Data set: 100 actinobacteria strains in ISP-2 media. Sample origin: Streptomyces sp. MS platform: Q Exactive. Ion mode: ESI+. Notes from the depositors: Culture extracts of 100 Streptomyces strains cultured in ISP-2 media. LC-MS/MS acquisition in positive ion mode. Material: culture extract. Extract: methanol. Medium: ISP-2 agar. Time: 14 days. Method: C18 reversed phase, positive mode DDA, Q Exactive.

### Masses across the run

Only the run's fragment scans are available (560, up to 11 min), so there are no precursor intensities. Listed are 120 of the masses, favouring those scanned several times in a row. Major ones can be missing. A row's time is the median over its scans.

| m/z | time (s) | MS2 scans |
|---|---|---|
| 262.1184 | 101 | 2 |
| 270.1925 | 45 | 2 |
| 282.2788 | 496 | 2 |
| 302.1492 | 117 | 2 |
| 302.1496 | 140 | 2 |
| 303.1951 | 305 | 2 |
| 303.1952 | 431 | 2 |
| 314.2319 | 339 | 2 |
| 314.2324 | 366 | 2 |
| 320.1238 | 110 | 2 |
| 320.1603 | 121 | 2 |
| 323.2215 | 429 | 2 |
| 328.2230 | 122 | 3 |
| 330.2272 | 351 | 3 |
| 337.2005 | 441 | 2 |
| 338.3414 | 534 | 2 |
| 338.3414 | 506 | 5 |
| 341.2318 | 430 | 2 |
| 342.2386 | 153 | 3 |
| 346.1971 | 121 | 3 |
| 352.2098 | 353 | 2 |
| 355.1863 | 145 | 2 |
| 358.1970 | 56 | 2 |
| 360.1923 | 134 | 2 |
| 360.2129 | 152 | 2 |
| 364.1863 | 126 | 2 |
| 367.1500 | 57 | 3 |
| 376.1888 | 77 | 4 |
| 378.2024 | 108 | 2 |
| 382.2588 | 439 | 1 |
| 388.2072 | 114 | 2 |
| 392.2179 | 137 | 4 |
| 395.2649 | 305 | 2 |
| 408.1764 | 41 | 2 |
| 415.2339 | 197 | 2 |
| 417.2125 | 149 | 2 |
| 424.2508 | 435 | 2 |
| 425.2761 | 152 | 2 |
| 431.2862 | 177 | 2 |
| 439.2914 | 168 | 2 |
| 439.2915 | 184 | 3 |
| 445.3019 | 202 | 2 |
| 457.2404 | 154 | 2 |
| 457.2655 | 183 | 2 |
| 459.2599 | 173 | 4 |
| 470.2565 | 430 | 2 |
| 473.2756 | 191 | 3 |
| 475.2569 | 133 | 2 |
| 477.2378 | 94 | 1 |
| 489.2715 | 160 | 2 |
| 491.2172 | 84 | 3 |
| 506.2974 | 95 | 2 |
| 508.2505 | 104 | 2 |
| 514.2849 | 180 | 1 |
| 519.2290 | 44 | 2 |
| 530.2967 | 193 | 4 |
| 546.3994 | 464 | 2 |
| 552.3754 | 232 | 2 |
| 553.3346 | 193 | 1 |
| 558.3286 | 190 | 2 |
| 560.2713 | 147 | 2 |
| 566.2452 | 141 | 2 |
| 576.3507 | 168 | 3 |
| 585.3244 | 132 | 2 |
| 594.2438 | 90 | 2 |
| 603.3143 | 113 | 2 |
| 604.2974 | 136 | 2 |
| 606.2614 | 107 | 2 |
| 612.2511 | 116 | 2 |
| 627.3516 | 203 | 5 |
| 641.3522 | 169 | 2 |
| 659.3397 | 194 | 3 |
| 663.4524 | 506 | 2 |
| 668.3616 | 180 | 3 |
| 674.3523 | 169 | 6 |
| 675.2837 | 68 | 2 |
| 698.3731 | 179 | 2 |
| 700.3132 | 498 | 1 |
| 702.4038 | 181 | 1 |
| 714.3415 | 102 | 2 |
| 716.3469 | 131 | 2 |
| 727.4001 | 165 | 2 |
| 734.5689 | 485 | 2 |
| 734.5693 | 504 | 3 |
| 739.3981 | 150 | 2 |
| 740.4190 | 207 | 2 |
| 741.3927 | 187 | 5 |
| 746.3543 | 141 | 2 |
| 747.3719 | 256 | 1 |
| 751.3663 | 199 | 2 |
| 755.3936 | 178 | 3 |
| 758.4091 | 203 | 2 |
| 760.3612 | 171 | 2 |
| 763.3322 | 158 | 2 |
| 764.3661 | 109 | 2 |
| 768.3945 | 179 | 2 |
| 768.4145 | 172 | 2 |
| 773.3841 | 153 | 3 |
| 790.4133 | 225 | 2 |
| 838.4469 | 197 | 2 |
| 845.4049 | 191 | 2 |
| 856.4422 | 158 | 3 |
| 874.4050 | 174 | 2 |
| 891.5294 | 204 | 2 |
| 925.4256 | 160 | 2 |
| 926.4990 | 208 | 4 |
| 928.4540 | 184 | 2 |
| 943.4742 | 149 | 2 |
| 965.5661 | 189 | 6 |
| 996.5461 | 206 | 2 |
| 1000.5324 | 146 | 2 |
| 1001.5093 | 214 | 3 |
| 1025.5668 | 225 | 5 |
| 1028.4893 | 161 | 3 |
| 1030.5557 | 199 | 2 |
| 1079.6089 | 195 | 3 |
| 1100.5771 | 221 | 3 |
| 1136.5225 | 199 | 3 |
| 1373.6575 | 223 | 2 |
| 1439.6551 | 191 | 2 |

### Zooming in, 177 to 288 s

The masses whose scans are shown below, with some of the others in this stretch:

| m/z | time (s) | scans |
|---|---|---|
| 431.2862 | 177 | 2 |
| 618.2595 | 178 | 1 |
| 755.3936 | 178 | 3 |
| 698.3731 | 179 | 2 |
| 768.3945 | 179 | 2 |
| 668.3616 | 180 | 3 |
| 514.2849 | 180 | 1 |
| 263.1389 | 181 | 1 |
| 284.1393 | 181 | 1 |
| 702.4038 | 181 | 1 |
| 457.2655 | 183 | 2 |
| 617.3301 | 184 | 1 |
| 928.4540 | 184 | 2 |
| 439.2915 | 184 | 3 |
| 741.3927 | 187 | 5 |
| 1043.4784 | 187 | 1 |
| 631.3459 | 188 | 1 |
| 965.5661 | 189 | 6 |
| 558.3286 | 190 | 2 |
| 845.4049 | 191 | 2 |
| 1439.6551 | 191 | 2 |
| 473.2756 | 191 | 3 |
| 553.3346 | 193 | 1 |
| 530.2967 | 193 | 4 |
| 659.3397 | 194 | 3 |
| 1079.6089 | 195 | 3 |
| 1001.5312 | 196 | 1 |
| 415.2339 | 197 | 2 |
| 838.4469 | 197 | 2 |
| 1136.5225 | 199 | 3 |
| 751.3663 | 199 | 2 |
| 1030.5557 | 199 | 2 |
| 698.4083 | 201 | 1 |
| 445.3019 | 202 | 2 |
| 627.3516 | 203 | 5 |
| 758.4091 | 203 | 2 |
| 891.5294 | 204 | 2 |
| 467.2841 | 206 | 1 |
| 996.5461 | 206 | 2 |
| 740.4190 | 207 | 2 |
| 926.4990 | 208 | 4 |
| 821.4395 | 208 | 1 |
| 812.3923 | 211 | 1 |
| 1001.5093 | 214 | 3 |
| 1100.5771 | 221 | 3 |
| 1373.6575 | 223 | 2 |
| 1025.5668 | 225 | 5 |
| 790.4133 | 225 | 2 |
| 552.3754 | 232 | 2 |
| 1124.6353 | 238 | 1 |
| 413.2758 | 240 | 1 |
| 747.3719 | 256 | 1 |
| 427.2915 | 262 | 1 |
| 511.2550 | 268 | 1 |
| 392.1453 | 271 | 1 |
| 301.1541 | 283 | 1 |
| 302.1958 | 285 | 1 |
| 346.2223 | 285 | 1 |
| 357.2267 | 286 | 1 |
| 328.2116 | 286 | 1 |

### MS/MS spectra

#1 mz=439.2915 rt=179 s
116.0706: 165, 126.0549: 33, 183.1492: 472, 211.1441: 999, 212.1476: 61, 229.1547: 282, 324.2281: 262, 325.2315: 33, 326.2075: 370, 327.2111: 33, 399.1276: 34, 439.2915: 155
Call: C22H39N4O5+; most likely C22H38N4O5 as [M+H]+. No structure assigned. Likely class: Polypeptides.
Structure candidates for C22H38N4O5 [M+H]+, most likely first:
  CC(C)CC(N)C(=O)N1CCCC1C(=O)N1CCCC1C(=O)NC(CC(C)C)C(=O)O (0.09)
  CCC(C)C(N)C(=O)N1CCCC1C(=O)N1CCCC1C(=O)NC(CC(C)C)C(=O)O (in silico) (0.07)
  CCC(C)C(NC(=O)C1CCCN1C(=O)C1CCCN1C(=O)C(N)CC(C)C)C(=O)O (in silico) (0.04)
  CCC(C)C(N)C(=O)N1CCCC1C(=O)N1CCCC1C(=O)NC(C(=O)O)C(C)CC (in silico) (0.04)
  something else (0.76)

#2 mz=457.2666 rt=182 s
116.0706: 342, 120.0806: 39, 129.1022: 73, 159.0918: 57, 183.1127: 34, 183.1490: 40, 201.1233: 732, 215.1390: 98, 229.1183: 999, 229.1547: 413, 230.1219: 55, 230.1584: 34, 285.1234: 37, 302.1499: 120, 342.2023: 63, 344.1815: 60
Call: C21H37N4O7+; most likely C21H36N4O7 as [M+H]+. No structure assigned.

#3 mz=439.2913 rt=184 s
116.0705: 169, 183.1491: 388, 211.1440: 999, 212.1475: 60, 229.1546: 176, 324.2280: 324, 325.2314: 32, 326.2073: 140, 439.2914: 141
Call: C22H39N4O5+; most likely C22H38N4O5 as [M+H]+. No structure assigned. Likely class: Polypeptides.
Structure candidates for C22H38N4O5 [M+H]+, most likely first:
  CC(C)CC(N)C(=O)N1CCCC1C(=O)NC(CC(C)C)C(=O)N1CCCC1C(=O)O (in silico) (0.07)
  CCC(C)C(N)C(=O)N1CCCC1C(=O)NC(CC(C)C)C(=O)N1CCCC1C(=O)O (in silico) (0.04)
  CCC(C)C(NC(=O)C1CCCN1C(=O)C(N)CC(C)C)C(=O)N1CCCC1C(=O)O (in silico) (0.03)
  something else (0.86)

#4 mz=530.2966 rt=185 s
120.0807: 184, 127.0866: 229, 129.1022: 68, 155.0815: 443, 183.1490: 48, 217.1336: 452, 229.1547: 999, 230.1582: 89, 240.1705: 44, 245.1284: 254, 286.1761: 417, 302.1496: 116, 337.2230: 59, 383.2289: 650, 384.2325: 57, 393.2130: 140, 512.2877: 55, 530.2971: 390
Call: C27H40N5O6+; most likely C27H39N5O6 as [M+H]+. No structure assigned. Likely class: Polypeptides.

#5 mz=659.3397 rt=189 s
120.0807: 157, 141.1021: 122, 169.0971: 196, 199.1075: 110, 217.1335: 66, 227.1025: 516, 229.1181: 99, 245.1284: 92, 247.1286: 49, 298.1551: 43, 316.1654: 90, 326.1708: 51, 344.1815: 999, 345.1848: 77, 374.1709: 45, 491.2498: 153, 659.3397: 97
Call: C32H47N6O9+; most likely C32H46N6O9 as [M+H]+. No structure assigned. Likely class: Carboxylic acids and derivatives.
Structure candidates for C32H46N6O9 [M+H]+, most likely first:
  CC(N)C(=O)N1CCCC1C(=O)NC(Cc1ccccc1)C(=O)N1CCCC1C(=O)NC(CCC(=O)O)C(=O)NC(C(=O)O)C(C)C (in silico) (0.23)
  something else (0.77)

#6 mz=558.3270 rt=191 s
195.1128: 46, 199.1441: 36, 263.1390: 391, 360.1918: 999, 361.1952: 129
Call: Likely CC(C)C(N)C(=O)NC(C(=O)N1CCCC1C(=O)N1CCCC1C(=O)NC(Cc1ccccc1)C(=O)O)C(C)C or a close isomer (C29H43N5O6, [M+H]+). Likely class: Polypeptides.

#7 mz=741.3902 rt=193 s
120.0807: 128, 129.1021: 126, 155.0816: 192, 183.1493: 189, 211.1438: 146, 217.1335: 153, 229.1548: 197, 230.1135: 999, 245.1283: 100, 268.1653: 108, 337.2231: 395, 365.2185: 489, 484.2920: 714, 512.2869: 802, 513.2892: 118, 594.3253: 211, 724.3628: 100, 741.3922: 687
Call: [M+H]+ of C36H52N8O9; a weak lead is CCC(C)C(NC(=O)C1CCCN1C(=O)CNC(=O)C1CCCN1C(=O)C(N)Cc1ccccc1)C(=O)N1CCCC1C(=O)NC(CC(N)=O)C(=O)O or something close to it.

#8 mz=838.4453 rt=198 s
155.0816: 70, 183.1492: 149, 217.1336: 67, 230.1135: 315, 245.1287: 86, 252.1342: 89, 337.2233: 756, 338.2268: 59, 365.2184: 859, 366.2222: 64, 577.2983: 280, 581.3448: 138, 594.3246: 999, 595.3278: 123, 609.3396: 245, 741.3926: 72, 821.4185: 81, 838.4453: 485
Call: [M+H]+ of C41H59N9O10; a weak lead is CCC(C)C(NC(=O)C1CCCN1C(=O)CNC(=O)C1CCCN1C(=O)C(Cc1ccccc1)NC(=O)C1CCCN1)C(=O)N1CCCC1C(=O)NC(CC(N)=O)C(=O)O or something close to it. Likely class: Peptidomimetics.

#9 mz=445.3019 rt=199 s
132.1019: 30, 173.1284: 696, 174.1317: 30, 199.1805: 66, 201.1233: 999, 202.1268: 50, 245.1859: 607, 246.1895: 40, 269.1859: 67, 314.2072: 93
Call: C21H41N4O6+; most likely C21H40N4O6 as [M+H]+. No structure assigned.

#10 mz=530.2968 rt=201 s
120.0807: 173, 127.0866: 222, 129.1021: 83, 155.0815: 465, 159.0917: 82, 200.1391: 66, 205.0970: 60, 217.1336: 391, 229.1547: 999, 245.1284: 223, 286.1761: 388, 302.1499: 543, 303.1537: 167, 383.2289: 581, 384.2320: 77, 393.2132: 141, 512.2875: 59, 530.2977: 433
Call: C27H40N5O6+; most likely C27H39N5O6 as [M+H]+. No structure assigned. Likely class: Polypeptides.

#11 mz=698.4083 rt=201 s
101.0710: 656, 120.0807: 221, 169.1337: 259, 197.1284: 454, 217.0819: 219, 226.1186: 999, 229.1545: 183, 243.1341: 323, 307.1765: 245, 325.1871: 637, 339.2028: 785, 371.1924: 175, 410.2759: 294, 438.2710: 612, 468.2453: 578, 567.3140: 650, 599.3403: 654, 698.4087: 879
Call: C32H56N7O10+; most likely C32H55N7O10 as [M+H]+. No structure assigned. This scan alone may not settle the call.

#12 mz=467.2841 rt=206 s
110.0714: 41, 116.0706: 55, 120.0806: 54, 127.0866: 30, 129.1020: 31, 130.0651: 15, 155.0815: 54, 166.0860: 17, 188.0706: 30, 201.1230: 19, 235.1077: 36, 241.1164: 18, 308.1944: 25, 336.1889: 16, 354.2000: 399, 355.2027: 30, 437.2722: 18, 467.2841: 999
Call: Comes out with scan 9, and the two masses fit one molecule, C21H40N4O6, as [M+H]+ there and [M+Na]+ here. The ion is then C21H40N4NaO6+.

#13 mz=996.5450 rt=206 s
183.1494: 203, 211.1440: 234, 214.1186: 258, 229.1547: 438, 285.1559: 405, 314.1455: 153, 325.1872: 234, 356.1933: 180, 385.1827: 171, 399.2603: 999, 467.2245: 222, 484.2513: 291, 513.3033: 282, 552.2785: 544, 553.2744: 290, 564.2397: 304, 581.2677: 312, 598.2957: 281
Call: No annotation.

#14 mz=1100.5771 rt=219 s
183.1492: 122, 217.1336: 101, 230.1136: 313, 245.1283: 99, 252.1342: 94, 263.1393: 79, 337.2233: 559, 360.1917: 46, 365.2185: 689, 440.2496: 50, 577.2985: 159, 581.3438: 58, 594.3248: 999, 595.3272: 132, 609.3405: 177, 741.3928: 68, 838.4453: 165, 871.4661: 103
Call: Composition C55H78N11O13+; not identified further. Likely class: Carboxylic acids and derivatives.

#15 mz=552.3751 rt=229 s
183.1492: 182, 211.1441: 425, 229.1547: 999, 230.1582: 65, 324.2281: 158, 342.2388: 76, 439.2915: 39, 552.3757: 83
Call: C28H50N5O6+; most likely C28H49N5O6 as [M+H]+. No structure assigned. Likely class: Carboxylic acids and derivatives.
Structure candidates for C28H49N5O6 [M+H]+, most likely first:
  CC(C)CC(N)C(=O)N1CCCC1C(=O)NC(CC(C)C)C(=O)N1CCCC1C(=O)NC(CC(C)C)C(=O)O (0.33)
  CCC(C)C(N)C(=O)N1CCCC1C(=O)NC(C(=O)N1CCCC1C(=O)NC(C(=O)O)C(C)CC)C(C)CC (in silico) (0.10)
  something else (0.57)

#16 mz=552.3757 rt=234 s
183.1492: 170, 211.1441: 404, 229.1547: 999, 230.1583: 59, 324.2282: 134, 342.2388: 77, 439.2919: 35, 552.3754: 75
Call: C28H50N5O6+; most likely C28H49N5O6 as [M+H]+. No structure assigned. Likely class: Carboxylic acids and derivatives.
Structure candidates for C28H49N5O6 [M+H]+, most likely first:
  CC(C)CC(N)C(=O)N1CCCC1C(=O)NC(CC(C)C)C(=O)N1CCCC1C(=O)NC(CC(C)C)C(=O)O (0.33)
  CCC(C)C(N)C(=O)N1CCCC1C(=O)NC(C(=O)N1CCCC1C(=O)NC(C(=O)O)C(C)CC)C(C)CC (in silico) (0.10)
  something else (0.57)

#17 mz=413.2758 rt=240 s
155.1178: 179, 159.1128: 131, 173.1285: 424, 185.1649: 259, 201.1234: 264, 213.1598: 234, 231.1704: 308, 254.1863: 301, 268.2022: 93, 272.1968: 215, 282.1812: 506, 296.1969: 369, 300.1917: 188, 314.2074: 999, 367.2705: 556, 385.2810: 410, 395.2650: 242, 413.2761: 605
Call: C20H37N4O5+; most likely C20H36N4O5 as [M+H]+. No structure assigned. Likely class: Carboxylic acids and derivatives.

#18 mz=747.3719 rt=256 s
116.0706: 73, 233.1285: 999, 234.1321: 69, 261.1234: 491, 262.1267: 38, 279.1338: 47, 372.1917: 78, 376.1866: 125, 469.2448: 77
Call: C39H51N6O9+; most likely C39H50N6O9 as [M+H]+. No structure assigned. Likely class: Polypeptides.

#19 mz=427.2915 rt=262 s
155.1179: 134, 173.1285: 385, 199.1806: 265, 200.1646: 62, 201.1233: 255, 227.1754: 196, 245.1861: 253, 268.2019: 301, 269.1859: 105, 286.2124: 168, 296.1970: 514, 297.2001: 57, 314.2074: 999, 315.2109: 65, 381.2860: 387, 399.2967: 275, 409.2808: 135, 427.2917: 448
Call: C21H39N4O5+; most likely C21H38N4O5 as [M+H]+. No structure assigned.

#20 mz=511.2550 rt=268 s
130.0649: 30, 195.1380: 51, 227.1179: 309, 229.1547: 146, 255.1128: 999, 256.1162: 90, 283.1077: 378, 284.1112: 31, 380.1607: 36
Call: C27H35N4O6+; most likely C27H34N4O6 as [M+H]+. No structure assigned.

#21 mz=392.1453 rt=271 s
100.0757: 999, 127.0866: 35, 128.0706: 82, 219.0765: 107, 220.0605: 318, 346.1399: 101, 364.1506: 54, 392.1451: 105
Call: C18H22N3O7+; most likely C18H21N3O7 as [M+H]+. No structure assigned.
Structure candidates for C18H21N3O7 [M+H]+, most likely first:
  Cc1oc(-c2ccccc2O)nc1C(=O)NC(CCCCN(O)C=O)C(=O)O (in silico) (0.13)
  something else (0.87)

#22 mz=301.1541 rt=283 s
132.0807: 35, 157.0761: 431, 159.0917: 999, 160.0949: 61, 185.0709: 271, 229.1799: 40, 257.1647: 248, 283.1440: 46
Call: C17H21N2O3+; most likely C17H20N2O3 as [M+H]+. No structure assigned.

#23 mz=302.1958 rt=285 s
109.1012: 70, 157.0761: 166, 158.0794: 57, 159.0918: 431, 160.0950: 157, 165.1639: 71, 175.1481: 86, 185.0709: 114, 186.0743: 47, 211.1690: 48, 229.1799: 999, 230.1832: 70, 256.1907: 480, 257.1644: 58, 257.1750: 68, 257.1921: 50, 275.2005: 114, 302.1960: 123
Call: Losses from the precursor: CH2O2 to 256.1907. Ion formula probably C15H28NO5+.

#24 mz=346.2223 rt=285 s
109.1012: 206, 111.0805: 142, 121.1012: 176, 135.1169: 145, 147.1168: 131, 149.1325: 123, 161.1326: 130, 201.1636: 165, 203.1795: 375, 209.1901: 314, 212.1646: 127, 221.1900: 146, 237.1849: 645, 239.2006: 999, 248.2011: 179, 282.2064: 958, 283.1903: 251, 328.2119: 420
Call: C17H32NO6+; most likely C17H31NO6 as [M+H]+. No structure assigned.
Structure candidates for C17H28O6 [M+NH4]+, most likely first:
  CCCCCCCCCCC(C(=O)O)C1(C(=O)O)CCC(=O)O1 (0.12)
  something else (0.88)

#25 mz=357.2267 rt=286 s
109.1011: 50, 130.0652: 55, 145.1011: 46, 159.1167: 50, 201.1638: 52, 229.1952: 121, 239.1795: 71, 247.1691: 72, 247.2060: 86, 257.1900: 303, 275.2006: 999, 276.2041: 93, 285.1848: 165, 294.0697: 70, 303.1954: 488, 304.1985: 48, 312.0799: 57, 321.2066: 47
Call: C19H33O6+; most likely C19H32O6 as [M+H]+. No structure assigned.

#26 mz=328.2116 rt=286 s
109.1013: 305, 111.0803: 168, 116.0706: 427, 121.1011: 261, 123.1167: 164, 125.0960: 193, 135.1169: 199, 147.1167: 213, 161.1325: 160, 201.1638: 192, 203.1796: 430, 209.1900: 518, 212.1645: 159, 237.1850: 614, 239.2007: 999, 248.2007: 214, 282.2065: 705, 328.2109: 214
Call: Elutes with scan 24, and the two masses fit one molecule, C17H31NO6, as [M+H]+ there and [M+H-H2O]+ here. So this ion is probably C17H30NO5+.

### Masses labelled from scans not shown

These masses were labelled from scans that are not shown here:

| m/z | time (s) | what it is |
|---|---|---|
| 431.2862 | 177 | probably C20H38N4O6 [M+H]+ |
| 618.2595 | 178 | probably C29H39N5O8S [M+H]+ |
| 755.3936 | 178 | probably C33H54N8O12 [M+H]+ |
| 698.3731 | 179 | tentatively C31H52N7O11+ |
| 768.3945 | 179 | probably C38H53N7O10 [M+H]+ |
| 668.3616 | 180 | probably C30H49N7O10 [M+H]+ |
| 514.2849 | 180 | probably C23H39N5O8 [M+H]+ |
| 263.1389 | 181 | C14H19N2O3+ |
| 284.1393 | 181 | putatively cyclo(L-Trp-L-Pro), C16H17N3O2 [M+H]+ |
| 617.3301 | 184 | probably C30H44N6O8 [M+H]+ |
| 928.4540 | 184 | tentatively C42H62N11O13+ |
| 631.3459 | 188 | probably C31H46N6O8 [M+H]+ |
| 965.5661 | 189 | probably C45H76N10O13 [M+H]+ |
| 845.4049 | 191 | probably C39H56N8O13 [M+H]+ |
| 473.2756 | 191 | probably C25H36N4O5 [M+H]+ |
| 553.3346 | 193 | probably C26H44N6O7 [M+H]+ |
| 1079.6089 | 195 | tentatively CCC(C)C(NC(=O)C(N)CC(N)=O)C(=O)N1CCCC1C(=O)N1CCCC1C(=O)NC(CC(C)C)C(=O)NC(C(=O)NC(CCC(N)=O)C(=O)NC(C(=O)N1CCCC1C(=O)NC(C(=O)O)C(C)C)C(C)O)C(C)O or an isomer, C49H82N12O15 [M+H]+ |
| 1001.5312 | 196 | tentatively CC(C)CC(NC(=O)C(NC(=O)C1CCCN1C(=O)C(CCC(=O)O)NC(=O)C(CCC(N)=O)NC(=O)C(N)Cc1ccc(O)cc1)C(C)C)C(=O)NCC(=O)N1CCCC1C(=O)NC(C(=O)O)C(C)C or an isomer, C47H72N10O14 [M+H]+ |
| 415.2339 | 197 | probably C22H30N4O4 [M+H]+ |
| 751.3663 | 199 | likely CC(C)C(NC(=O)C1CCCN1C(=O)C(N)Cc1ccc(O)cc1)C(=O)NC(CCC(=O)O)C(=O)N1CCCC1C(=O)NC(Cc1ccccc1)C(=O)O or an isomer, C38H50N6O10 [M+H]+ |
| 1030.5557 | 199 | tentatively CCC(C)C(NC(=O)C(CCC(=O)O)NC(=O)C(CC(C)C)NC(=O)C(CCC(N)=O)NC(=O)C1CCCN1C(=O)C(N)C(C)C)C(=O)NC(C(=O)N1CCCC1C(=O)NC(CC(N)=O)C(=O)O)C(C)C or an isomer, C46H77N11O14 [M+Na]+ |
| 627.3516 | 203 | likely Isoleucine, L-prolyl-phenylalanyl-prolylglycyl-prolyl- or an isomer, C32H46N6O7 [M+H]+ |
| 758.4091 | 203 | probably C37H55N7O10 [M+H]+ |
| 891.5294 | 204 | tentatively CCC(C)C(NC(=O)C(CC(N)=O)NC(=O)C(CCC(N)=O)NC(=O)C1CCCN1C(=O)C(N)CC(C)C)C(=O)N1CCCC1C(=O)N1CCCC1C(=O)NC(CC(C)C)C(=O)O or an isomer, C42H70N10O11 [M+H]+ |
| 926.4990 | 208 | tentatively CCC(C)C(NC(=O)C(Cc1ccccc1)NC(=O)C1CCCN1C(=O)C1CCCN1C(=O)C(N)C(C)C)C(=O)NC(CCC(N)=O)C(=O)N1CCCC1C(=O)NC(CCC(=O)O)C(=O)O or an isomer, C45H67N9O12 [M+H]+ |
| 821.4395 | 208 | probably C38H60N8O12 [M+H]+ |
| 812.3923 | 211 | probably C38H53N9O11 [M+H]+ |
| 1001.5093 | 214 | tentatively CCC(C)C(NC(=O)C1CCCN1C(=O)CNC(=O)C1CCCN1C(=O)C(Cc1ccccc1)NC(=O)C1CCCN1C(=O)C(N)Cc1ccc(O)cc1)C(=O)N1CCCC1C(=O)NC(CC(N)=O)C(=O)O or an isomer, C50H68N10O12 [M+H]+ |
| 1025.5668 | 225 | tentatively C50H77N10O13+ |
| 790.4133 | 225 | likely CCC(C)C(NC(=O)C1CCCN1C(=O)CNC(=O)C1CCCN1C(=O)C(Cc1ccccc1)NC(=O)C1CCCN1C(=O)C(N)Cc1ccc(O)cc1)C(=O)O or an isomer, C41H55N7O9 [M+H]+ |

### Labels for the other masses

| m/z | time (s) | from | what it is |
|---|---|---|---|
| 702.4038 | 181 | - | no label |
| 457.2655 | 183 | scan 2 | probably C21H36N4O7 [M+H]+ |
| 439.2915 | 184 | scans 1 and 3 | probably C22H38N4O5 [M+H]+ |
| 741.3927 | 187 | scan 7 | tentatively CCC(C)C(NC(=O)C1CCCN1C(=O)CNC(=O)C1CCCN1C(=O)C(N)Cc1ccccc1)C(=O)N1CCCC1C(=O)NC(CC(N)=O)C(=O)O or an isomer, C36H52N8O9 [M+H]+ |
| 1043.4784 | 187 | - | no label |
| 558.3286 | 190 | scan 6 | likely CC(C)C(N)C(=O)NC(C(=O)N1CCCC1C(=O)N1CCCC1C(=O)NC(Cc1ccccc1)C(=O)O)C(C)C or an isomer, C29H43N5O6 [M+H]+ |
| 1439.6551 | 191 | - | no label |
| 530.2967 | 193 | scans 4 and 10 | probably C27H39N5O6 [M+H]+ |
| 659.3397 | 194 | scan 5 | probably C32H46N6O9 [M+H]+ |
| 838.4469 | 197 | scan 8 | tentatively CCC(C)C(NC(=O)C1CCCN1C(=O)CNC(=O)C1CCCN1C(=O)C(Cc1ccccc1)NC(=O)C1CCCN1)C(=O)N1CCCC1C(=O)NC(CC(N)=O)C(=O)O or an isomer, C41H59N9O10 [M+H]+ |
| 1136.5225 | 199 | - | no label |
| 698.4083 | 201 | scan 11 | probably C32H55N7O10 [M+H]+ |
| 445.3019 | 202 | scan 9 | probably C21H40N4O6 [M+H]+ |
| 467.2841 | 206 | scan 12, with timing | probably [M+Na]+ of the molecule that gives 445.3019 (C21H40N4O6) |
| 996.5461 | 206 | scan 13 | no label |
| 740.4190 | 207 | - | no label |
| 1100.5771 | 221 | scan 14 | C55H78N11O13+ |
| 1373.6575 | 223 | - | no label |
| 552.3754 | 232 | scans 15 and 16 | probably C28H49N5O6 [M+H]+ |
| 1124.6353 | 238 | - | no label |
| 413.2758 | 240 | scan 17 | probably C20H36N4O5 [M+H]+ |
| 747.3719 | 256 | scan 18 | probably C39H50N6O9 [M+H]+ |
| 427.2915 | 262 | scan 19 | probably C21H38N4O5 [M+H]+ |
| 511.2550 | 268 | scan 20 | probably C27H34N4O6 [M+H]+ |
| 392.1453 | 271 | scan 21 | probably C18H21N3O7 [M+H]+ |
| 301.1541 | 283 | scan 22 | probably C17H20N2O3 [M+H]+ |
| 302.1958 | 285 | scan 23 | tentatively C15H28NO5+ |
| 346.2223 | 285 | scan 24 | probably C17H31NO6 [M+H]+ |
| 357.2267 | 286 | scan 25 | probably C19H32O6 [M+H]+ |
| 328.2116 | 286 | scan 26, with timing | probably [M+H-H2O]+ of the molecule that gives 346.2223 (C17H31NO6) |

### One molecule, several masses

- At 202 s, 2 masses probably come from one molecule, C21H40N4O6: 445.3019 [M+H]+ and 467.2841 [M+Na]+.
- At 285 s, 2 masses probably come from one molecule, C17H31NO6: 346.2223 [M+H]+ and 328.2116 [M+H-H2O]+.